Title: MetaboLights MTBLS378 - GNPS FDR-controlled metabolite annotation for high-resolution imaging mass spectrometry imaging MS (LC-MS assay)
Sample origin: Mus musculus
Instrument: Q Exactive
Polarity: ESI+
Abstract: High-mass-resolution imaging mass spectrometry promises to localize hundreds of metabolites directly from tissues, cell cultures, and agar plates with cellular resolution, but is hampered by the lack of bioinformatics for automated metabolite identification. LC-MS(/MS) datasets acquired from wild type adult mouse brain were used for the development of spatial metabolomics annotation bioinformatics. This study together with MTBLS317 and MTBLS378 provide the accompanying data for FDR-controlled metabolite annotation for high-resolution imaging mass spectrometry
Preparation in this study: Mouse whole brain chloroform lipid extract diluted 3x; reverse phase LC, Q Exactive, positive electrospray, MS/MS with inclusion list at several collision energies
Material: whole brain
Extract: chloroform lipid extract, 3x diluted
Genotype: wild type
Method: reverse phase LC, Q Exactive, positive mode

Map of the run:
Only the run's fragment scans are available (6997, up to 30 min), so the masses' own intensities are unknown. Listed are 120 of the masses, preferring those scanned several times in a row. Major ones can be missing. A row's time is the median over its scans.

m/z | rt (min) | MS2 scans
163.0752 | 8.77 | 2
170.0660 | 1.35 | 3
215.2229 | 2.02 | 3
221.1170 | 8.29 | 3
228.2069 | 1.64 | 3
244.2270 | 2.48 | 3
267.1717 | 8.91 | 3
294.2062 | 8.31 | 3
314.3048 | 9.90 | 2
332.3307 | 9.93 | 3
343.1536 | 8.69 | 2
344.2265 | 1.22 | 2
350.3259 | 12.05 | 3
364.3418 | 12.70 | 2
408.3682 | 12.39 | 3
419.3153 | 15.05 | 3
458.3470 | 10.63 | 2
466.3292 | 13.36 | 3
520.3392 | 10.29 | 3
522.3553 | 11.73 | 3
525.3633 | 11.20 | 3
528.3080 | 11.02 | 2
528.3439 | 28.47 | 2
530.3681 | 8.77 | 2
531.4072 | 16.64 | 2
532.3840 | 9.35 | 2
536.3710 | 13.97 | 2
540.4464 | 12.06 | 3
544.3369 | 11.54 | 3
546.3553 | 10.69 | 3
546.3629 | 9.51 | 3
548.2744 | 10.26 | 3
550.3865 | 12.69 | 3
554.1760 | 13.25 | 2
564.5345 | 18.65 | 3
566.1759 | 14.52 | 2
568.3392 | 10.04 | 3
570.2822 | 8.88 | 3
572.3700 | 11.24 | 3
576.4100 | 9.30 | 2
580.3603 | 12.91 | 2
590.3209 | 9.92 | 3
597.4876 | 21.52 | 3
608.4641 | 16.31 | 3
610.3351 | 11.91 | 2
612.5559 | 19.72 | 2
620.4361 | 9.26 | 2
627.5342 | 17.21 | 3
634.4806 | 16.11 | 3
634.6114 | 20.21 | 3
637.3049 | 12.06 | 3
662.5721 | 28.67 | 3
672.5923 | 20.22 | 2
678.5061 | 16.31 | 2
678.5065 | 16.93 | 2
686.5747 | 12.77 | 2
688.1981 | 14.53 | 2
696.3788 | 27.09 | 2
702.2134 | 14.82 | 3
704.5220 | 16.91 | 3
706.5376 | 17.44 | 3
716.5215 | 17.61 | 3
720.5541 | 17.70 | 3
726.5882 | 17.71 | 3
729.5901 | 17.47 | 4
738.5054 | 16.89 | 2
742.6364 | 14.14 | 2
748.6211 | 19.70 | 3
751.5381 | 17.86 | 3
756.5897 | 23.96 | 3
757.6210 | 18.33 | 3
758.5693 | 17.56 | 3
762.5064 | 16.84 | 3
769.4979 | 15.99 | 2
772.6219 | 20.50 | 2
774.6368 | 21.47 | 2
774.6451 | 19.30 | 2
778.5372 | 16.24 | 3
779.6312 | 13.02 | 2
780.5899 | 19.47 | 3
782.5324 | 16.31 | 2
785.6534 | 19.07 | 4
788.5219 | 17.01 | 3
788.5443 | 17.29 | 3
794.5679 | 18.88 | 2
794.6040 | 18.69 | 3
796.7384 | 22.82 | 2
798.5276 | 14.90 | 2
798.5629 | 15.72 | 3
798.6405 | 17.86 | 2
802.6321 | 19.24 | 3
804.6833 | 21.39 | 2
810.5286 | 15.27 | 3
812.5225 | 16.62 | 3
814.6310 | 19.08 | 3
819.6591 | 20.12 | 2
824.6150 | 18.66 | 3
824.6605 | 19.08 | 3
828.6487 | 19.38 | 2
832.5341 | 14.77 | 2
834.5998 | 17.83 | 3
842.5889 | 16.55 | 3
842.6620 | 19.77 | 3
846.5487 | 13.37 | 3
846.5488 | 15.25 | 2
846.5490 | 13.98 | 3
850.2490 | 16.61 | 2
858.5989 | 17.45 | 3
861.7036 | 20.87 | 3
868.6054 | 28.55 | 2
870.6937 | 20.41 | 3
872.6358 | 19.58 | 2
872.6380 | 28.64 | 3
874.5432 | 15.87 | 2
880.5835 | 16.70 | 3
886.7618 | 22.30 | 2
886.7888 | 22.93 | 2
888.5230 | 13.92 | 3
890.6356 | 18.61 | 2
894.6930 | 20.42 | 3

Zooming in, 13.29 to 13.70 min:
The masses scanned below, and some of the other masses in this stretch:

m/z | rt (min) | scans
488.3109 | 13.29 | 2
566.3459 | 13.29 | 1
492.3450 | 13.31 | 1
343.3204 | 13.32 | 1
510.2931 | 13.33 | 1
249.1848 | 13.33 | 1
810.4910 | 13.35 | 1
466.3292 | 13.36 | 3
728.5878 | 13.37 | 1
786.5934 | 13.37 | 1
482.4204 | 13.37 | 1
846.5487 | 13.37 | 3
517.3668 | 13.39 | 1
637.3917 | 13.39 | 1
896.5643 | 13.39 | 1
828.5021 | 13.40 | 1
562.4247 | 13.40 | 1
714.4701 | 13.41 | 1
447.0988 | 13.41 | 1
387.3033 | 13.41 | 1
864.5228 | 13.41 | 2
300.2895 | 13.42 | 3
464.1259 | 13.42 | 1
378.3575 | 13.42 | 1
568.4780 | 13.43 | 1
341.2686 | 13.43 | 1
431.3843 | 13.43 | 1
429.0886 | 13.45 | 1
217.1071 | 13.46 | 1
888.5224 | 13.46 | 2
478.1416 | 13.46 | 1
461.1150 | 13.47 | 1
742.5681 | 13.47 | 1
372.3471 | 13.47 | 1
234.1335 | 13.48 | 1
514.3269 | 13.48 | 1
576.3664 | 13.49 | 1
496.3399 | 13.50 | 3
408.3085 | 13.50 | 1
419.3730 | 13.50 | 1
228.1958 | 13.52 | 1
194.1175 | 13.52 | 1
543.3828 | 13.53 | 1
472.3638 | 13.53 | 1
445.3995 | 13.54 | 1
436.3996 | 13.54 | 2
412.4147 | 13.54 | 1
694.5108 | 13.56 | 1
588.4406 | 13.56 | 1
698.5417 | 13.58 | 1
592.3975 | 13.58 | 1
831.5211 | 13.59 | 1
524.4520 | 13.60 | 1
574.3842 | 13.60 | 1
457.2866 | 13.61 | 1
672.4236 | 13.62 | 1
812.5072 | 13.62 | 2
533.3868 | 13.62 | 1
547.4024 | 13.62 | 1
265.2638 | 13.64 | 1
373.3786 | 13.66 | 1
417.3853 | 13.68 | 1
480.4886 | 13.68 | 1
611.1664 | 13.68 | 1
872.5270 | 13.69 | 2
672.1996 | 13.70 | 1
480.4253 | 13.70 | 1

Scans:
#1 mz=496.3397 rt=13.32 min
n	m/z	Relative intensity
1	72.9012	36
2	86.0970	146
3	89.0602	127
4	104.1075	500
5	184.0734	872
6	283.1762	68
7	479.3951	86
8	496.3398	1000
LPC 16:0, C24H50NO7P, [M+H]+; lysophosphatidylcholine by its class-specific fragments.
Annotated peaks: 86.0970 C5H12N+ | 104.1075 C5H14NO+ | 496.3398 C24H51NO7P+ precursor

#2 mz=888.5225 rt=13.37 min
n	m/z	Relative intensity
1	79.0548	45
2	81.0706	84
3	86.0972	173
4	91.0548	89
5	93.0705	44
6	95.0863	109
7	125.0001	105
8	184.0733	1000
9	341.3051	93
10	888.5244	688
Fragments with one fitting formula: 95.0863 C7H11+, 91.0548 C7H7+, 86.0972 C5H12N+, 81.0706 C6H9+.

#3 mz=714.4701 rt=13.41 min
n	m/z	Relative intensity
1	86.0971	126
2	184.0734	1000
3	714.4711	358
The ion is C38H69NO9P+. Confidence 0.90.
Annotated peaks: 86.0971 C5H12N+ | 714.4711 C38H69NO9P+ precursor

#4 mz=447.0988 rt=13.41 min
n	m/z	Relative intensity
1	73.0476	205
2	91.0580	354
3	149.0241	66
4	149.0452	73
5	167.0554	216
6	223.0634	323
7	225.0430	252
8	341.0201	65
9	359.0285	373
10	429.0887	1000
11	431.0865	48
Reads as siloxane background ion. Confidence 0.95.

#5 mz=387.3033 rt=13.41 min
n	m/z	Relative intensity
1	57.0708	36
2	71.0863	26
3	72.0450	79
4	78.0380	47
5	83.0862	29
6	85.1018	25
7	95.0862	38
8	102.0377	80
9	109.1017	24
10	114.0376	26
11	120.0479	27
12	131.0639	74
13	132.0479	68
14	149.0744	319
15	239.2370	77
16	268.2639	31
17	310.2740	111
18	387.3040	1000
C21H43N2O2S+; most likely C21H42N2O2S as [M+H]+. No structure assigned. Confidence 0.79.
Structure candidates for C21H42N2O2S [M+H]+, most likely first: CCCCCCCCCCCCCCCC(=O)NCCC(=O)NCCS (in silico) (14%) | none of these (86%)
Annotated peaks: 57.0708 C4H9+ | 71.0863 C5H11+ | 72.0450 C3H6NO+ | 78.0380 C2H8NS+ | 83.0862 C6H11+ | 85.1018 C6H13+ | 95.0862 C7H11+ | 102.0377 C4H8NS+ | 109.1017 C8H13+ | 114.0376 C5H8NS+ | 120.0479 C4H10NOS+ | 131.0639 C5H11N2S+ | 132.0479 C5H10NOS+ | 149.0744 C5H13N2OS+ | 239.2370 C16H31O+ | 268.2639 C17H34NO+ | 310.2740 C19H36NO2+ | 387.3040 C21H43N2O2S+ precursor

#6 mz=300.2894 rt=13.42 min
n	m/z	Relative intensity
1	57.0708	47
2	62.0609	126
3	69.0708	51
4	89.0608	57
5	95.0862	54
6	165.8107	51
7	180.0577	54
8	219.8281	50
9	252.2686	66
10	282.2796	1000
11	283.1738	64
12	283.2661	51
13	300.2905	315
C18H38NO2+; most likely C18H37NO2 as [M+H]+. No structure assigned. Confidence 0.77.
Structure candidates for C18H37NO2 [M+H]+, most likely first: 3-hydroxytridecanoyl amylamine, CCCCCCCCCCC(O)CC(=O)NCCCCC (25%) | 3-dehydro-sphinganine, CCCCCCCCCCCCCCCC(=O)C(N)CO (11%) | none of these (64%)
Annotated peaks: 57.0708 C4H9+ | 62.0609 C2H8NO+ | 69.0708 C5H9+ | 95.0862 C7H11+ | 252.2686 C17H34N+ | 282.2796 C18H36NO+ | 300.2905 C18H38NO2+ precursor

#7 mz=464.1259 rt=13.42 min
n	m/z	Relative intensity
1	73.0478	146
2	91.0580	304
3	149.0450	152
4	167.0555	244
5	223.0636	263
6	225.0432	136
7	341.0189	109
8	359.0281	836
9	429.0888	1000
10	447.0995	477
Reads as siloxane background ion. Confidence 0.95.

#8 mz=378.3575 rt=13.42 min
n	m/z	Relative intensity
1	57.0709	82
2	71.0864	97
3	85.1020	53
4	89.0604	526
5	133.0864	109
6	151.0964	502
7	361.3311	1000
C21H48NO4+; most likely C21H44O4 as [M+NH4]+. No structure assigned. Confidence 0.95.
Structure candidates for C21H44O4 [M+NH4]+, most likely first: 2-[2-(2-pentadecoxyethoxy)ethoxy]ethanol, CCCCCCCCCCCCCCCOCCOCCOCCO (45%) | CCC(C)CCCCCCCCCCCOCCOCCOCCO (in silico) (3%) | none of these (52%)
Annotated peaks: 57.0709 C4H9+ | 71.0864 C5H11+ | 85.1020 C6H13+ | 151.0964 C6H15O4+

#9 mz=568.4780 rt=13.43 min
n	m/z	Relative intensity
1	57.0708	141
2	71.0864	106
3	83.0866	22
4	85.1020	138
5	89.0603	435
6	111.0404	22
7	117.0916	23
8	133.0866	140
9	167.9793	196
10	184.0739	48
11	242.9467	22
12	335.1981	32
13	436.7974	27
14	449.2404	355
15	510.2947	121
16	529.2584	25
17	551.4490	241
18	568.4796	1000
Tentatively CCCCCCCCCCCCCCCCOCCOCCOCCOCCOCCOCCOCCO or a related isomer (C30H62O8, [M+NH4]+). Confidence 0.56.
Annotated peaks: 57.0708 C4H9+ | 71.0864 C5H11+ | 83.0866 C6H11+ | 85.1020 C6H13+ | 117.0916 C6H13O2+ | 568.4796 C30H66NO8+ precursor

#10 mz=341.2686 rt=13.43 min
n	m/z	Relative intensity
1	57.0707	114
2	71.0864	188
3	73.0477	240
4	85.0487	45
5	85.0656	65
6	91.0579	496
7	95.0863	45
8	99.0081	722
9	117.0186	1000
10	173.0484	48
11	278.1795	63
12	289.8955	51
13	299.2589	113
C20H37O4+; most likely C20H36O4 as [M+H]+. No structure assigned. Confidence 0.95.
Structure candidates for C20H36O4 [M+H]+, most likely first: 1-O-pentyl 4-O-undecyl (Z)-but-2-enedioate, CCCCCCCCCCCOC(=O)C=CC(=O)OCCCCC (12%) | Bis(2-ethylhexyl), CCCCC(CC)COC(=O)C=CC(=O)OCC(CC)CCCC (12%) | 4-hexadecoxy-4-oxobut-2-enoic acid, CCCCCCCCCCCCCCCCOC(=O)C=CC(=O)O (4%) | bis(2,4,4-trimethylpentyl) (E)-but-2-enedioate, CC(COC(=O)C=CC(=O)OCC(C)CC(C)(C)C)CC(C)(C)C (4%) | 2-Butenedioic acid (2Z)-, dioctyl ester, CCCCCCCCOC(=O)C=CC(=O)OCCCCCCCC (3%) | none of these (65%)
Annotated peaks: 57.0707 C4H9+ | 71.0864 C5H11+ | 85.0656 C5H9O+ | 95.0863 C7H11+ | 99.0081 C4H3O3+ | 117.0186 C4H5O4+ | 299.2589 C18H35O3+

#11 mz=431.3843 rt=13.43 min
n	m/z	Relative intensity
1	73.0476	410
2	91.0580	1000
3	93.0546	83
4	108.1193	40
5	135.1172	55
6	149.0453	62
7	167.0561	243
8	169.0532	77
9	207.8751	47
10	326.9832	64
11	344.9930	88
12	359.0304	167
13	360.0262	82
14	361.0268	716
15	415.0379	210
Fragments with one fitting formula: 149.0453 C5H9O5+, 135.1172 C10H15+, 93.0546 C3H9O3+.

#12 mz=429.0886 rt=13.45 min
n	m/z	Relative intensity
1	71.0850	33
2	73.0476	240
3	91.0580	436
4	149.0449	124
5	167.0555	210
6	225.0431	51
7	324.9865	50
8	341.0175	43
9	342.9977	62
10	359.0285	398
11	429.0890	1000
Reads as siloxane background ion. Confidence 0.95.

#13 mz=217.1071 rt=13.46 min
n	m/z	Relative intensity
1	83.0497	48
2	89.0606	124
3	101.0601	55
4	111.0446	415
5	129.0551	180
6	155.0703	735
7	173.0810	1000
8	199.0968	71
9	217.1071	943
The ion is C10H17O5+. Confidence 0.99.
Annotated peaks: 83.0497 C5H7O+ | 89.0606 C4H9O2+ | 101.0601 C5H9O2+ | 111.0446 C6H7O2+ | 129.0551 C6H9O3+ | 155.0703 C8H11O3+ | 173.0810 C8H13O4+ | 199.0968 C10H15O4+ | 217.1071 C10H17O5+ precursor

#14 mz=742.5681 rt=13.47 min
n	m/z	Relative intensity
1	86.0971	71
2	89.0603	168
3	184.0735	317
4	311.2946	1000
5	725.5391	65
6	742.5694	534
Fragments with one fitting formula: 89.0603 C4H9O2+, 86.0971 C5H12N+. Commonly read as 89.0603 (polyethylene glycol unit), though other structures fit.

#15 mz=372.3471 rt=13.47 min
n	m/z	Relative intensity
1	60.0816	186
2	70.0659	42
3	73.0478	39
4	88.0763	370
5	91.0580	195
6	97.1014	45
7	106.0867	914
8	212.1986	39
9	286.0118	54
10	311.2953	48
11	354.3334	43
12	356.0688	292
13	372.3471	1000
Likely N,N-bis(2-hydroxyethyl)octadecanamide, CCCCCCCCCCCCCCCCCC(=O)N(CCO)CCO or a close isomer (C22H45NO3, [M+H]+). Confidence 0.74.
Annotated peaks: 60.0816 C3H10N+ | 70.0659 C4H8N+ | 88.0763 C4H10NO+ | 97.1014 C7H13+ | 106.0867 C4H12NO2+ | 311.2953 C20H39O2+ | 372.3471 C22H46NO3+ precursor

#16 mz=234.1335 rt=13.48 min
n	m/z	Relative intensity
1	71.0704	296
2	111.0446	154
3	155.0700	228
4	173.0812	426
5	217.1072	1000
The ion is C10H20NO5+. Confidence 1.00.
Annotated peaks: 111.0446 C6H7O2+ | 155.0700 C8H11O3+ | 173.0812 C8H13O4+ | 217.1072 C10H17O5+

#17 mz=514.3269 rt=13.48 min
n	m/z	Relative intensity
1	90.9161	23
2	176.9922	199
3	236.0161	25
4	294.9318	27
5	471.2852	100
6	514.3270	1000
Ion formula probably C25H50NNaO6P+. Confidence 0.77.
Annotated peaks: 176.9922 C3H7NaO5P+ | 471.2852 C23H45NaO6P+ | 514.3270 C25H50NNaO6P+ precursor

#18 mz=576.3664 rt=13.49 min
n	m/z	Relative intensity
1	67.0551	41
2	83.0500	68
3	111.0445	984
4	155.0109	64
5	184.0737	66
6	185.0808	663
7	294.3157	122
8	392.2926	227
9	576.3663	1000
Tentative formulas, best first: C29H55NO8P+, score 0.48. Fragments with one fitting formula: 111.0445 C6H7O2+, 83.0500 C5H7O+.

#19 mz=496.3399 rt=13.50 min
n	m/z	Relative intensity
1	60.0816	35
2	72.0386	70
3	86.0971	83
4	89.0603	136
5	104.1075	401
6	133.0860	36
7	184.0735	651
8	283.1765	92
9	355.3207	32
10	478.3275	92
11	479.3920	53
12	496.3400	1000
LPC 16:0, C24H50NO7P, [M+H]+; lysophosphatidylcholine by its class-specific fragments.
Annotated peaks: 60.0816 C3H10N+ | 86.0971 C5H12N+ | 104.1075 C5H14NO+ | 355.3207 C22H43O3+ | 496.3400 C24H51NO7P+ precursor

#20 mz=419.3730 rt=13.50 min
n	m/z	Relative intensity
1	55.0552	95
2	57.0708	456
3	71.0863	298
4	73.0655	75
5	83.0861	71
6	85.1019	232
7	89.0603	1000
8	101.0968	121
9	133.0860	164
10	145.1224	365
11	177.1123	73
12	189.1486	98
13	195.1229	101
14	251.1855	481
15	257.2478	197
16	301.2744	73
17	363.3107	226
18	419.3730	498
The ion is C24H51O5+. Confidence 0.99. Likely class: Organooxygen compounds.
Annotated peaks: 55.0552 C4H7+ | 57.0708 C4H9+ | 71.0863 C5H11+ | 73.0655 C4H9O+ | 83.0861 C6H11+ | 85.1019 C6H13+ | 101.0968 C6H13O+ | 145.1224 C8H17O2+ | 189.1486 C10H21O3+ | 195.1229 C8H19O5+ | 251.1855 C12H27O5+ | 257.2478 C16H33O2+ | 301.2744 C18H37O3+ | 363.3107 C20H43O5+ | 419.3730 C24H51O5+ precursor

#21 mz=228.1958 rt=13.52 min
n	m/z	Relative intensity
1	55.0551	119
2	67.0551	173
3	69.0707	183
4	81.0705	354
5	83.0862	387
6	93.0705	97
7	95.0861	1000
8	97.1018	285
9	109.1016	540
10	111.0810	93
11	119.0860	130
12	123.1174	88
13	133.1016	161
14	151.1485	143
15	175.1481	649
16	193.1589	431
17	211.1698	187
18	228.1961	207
The ion is C13H26NO2+. Confidence 1.00.
Annotated peaks: 55.0551 C4H7+ | 67.0551 C5H7+ | 69.0707 C5H9+ | 81.0705 C6H9+ | 83.0862 C6H11+ | 93.0705 C7H9+ | 95.0861 C7H11+ | 97.1018 C7H13+ | 109.1016 C8H13+ | 111.0810 C7H11O+ | 119.0860 C9H11+ | 123.1174 C9H15+ | 133.1016 C10H13+ | 151.1485 C11H19+ | 175.1481 C13H19+ | 193.1589 C13H21O+ | 211.1698 C13H23O2+ | 228.1961 C13H26NO2+ precursor

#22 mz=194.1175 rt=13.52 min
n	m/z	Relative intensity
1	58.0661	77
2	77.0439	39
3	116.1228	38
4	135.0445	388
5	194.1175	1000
C11H16NO2+; most likely C11H15NO2 as [M+H]+. No structure assigned. Confidence 0.91.
Structure candidates for C11H15NO2 [M+H]+, most likely first: 1,3-Benzodioxolylbutanamine, CCC(N)Cc1ccc2c(c1)OCO2 (9%) | CNC(C)Cc1cccc(C(=O)O)c1 (in silico) (7%) | none of these (84%)
Annotated peaks: 58.0661 C3H8N+ | 135.0445 C8H7O2+ | 194.1175 C11H16NO2+ precursor

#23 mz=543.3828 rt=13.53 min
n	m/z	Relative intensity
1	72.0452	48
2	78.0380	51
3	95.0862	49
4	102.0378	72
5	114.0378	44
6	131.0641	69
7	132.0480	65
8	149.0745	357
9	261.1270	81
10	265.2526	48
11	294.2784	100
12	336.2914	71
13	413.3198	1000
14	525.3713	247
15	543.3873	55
C29H55N2O5S+; most likely C29H54N2O5S as [M+H]+. No structure assigned. Confidence 0.92.
Structure candidates for C29H54N2O5S [M+H]+, most likely first: CCCCCCCCC=CCCCCCCCC(=O)SCCNC(=O)CCNC(=O)C(O)C(C)(C)CO (in silico) (17%) | none of these (83%)
Annotated peaks: 72.0452 C3H6NO+ | 78.0380 C2H8NS+ | 95.0862 C7H11+ | 102.0378 C4H8NS+ | 114.0378 C5H8NS+ | 131.0641 C5H11N2S+ | 132.0480 C5H10NOS+ | 149.0745 C5H13N2OS+ | 261.1270 C11H21N2O3S+ | 265.2526 C18H33O+ | 336.2914 C21H38NO2+ | 413.3198 C23H45N2O2S+ | 543.3873 C29H55N2O5S+ precursor

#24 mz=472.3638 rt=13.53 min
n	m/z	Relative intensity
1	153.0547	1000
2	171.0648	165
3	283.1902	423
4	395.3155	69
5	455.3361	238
C26H50NO6+; most likely C26H46O6 as [M+NH4]+. No structure assigned. Confidence 0.72.
Annotated peaks: 153.0547 C8H9O3+ | 395.3155 C24H43O4+

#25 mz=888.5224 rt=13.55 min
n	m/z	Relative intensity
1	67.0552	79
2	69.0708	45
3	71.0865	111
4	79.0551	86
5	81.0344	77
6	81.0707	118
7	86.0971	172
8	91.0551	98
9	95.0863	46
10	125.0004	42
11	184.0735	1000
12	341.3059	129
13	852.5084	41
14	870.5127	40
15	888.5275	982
Fragments with one fitting formula: 91.0551 C7H7+, 86.0971 C5H12N+, 81.0707 C6H9+, 81.0344 C5H5O+, 79.0551 C6H7+.

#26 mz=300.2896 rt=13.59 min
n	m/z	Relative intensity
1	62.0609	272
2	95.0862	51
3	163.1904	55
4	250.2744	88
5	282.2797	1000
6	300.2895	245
C18H38NO2+; most likely C18H37NO2 as [M+H]+. No structure assigned. Confidence 0.74.
Structure candidates for C18H37NO2 [M+H]+, most likely first: 3-dehydro-sphinganine, CCCCCCCCCCCCCCCC(=O)C(N)CO (14%) | 12-hydroxyoctadecanamide, CCCCCCC(O)CCCCCCCCCCC(N)=O (5%) | Palmitoylethanolamide, CCCCCCCCCCCCCCCC(=O)NCCO (4%) | none of these (77%)
Annotated peaks: 62.0609 C2H8NO+ | 95.0862 C7H11+ | 282.2797 C18H36NO+ | 300.2895 C18H38NO2+ precursor

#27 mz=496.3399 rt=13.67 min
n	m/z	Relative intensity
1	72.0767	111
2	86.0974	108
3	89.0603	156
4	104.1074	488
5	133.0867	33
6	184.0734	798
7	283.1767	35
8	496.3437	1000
Lipid: LPC 16:0 (C24H50NO7P, [M+H]+).
Annotated peaks: 86.0974 C5H12N+ | 104.1074 C5H14NO+ | 496.3437 C24H51NO7P+ precursor

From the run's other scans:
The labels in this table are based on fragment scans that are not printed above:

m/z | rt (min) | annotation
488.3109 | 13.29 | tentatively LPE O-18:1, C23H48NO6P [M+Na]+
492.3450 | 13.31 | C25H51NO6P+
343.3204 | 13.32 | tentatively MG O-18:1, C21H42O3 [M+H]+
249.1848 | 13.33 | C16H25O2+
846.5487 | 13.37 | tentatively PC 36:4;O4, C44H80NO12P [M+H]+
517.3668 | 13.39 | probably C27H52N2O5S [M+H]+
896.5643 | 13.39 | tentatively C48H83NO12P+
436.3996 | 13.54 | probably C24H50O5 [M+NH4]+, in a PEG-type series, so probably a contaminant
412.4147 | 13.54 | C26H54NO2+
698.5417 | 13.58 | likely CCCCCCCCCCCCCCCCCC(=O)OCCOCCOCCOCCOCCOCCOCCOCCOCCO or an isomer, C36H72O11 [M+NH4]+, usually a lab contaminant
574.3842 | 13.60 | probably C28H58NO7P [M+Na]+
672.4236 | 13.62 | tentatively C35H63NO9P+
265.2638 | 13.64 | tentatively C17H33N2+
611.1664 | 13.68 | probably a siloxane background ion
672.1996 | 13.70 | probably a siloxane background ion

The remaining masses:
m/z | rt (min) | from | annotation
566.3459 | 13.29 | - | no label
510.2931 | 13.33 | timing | probably [M+2Na-H]+ of the molecule that gives 488.3109 (tentatively LPE O-18:1)
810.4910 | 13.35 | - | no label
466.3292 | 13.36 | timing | probably [M+H]+ of the molecule that gives 488.3109 (tentatively LPE O-18:1)
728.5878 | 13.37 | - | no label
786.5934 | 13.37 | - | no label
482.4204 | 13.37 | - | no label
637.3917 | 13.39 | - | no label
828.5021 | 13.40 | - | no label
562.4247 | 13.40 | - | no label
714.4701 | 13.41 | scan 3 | C38H69NO9P+
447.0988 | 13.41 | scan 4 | probably a siloxane background ion
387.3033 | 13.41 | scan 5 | probably C21H42N2O2S [M+H]+
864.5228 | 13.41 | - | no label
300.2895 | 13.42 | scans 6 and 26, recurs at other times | probably C18H37NO2 [M+H]+ (perhaps background, or a peak's tail)
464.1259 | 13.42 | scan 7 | probably a siloxane background ion
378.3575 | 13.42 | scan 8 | probably C21H44O4 [M+NH4]+
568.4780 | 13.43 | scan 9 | tentatively CCCCCCCCCCCCCCCCOCCOCCOCCOCCOCCOCCOCCO or an isomer, C30H62O8 [M+NH4]+, usually a lab contaminant
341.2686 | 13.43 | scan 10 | probably C20H36O4 [M+H]+
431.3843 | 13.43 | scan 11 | no label
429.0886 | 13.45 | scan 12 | probably a siloxane background ion
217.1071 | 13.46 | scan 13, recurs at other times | C10H17O5+ (perhaps background, or a peak's tail)
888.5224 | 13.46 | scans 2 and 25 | no label
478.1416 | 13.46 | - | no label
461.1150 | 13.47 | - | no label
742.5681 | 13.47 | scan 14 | no label
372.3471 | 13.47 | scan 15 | likely N,N-bis(2-hydroxyethyl)octadecanamide or an isomer, C22H45NO3 [M+H]+, usually a lab contaminant
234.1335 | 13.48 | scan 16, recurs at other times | C10H20NO5+ (perhaps background, or a peak's tail)
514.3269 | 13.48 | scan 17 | tentatively C25H50NNaO6P+
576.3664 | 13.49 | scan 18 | no label
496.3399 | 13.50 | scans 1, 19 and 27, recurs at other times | LPC 16:0, C24H50NO7P [M+H]+ (perhaps background, or a peak's tail)
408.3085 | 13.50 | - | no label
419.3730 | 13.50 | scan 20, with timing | probably [M+H]+ of the molecule that gives 436.3996 (C24H50O5), in a PEG-type series, so probably a contaminant
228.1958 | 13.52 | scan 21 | C13H26NO2+
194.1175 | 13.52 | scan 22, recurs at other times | probably C11H15NO2 [M+H]+ (perhaps background, or a peak's tail)
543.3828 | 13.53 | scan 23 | probably C29H54N2O5S [M+H]+
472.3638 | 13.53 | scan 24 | probably C26H46O6 [M+NH4]+
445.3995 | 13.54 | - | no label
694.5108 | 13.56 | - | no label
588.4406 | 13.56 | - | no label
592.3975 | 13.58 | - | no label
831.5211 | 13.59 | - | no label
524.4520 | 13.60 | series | probably an ethoxylated polymer, in a series 44.026 Da apart in neutral mass
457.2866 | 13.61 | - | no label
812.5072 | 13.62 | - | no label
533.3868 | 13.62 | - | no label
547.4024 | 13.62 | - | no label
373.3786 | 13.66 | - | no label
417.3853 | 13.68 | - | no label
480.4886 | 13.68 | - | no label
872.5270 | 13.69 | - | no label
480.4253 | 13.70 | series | probably an ethoxylated polymer, in a series 44.026 Da apart in neutral mass

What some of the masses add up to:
- At 13.29 min, 3 masses probably come from one molecule, tentatively LPE O-18:1 (C23H48NO6P): 488.3109 [M+Na]+, 466.3292 [M+H]+ and 510.2931 [M+2Na-H]+.
- At 13.54 min, 2 masses probably come from one molecule, C24H50O5, in a PEG-type series, so probably a contaminant: 436.3996 [M+NH4]+ and 419.3730 [M+H]+.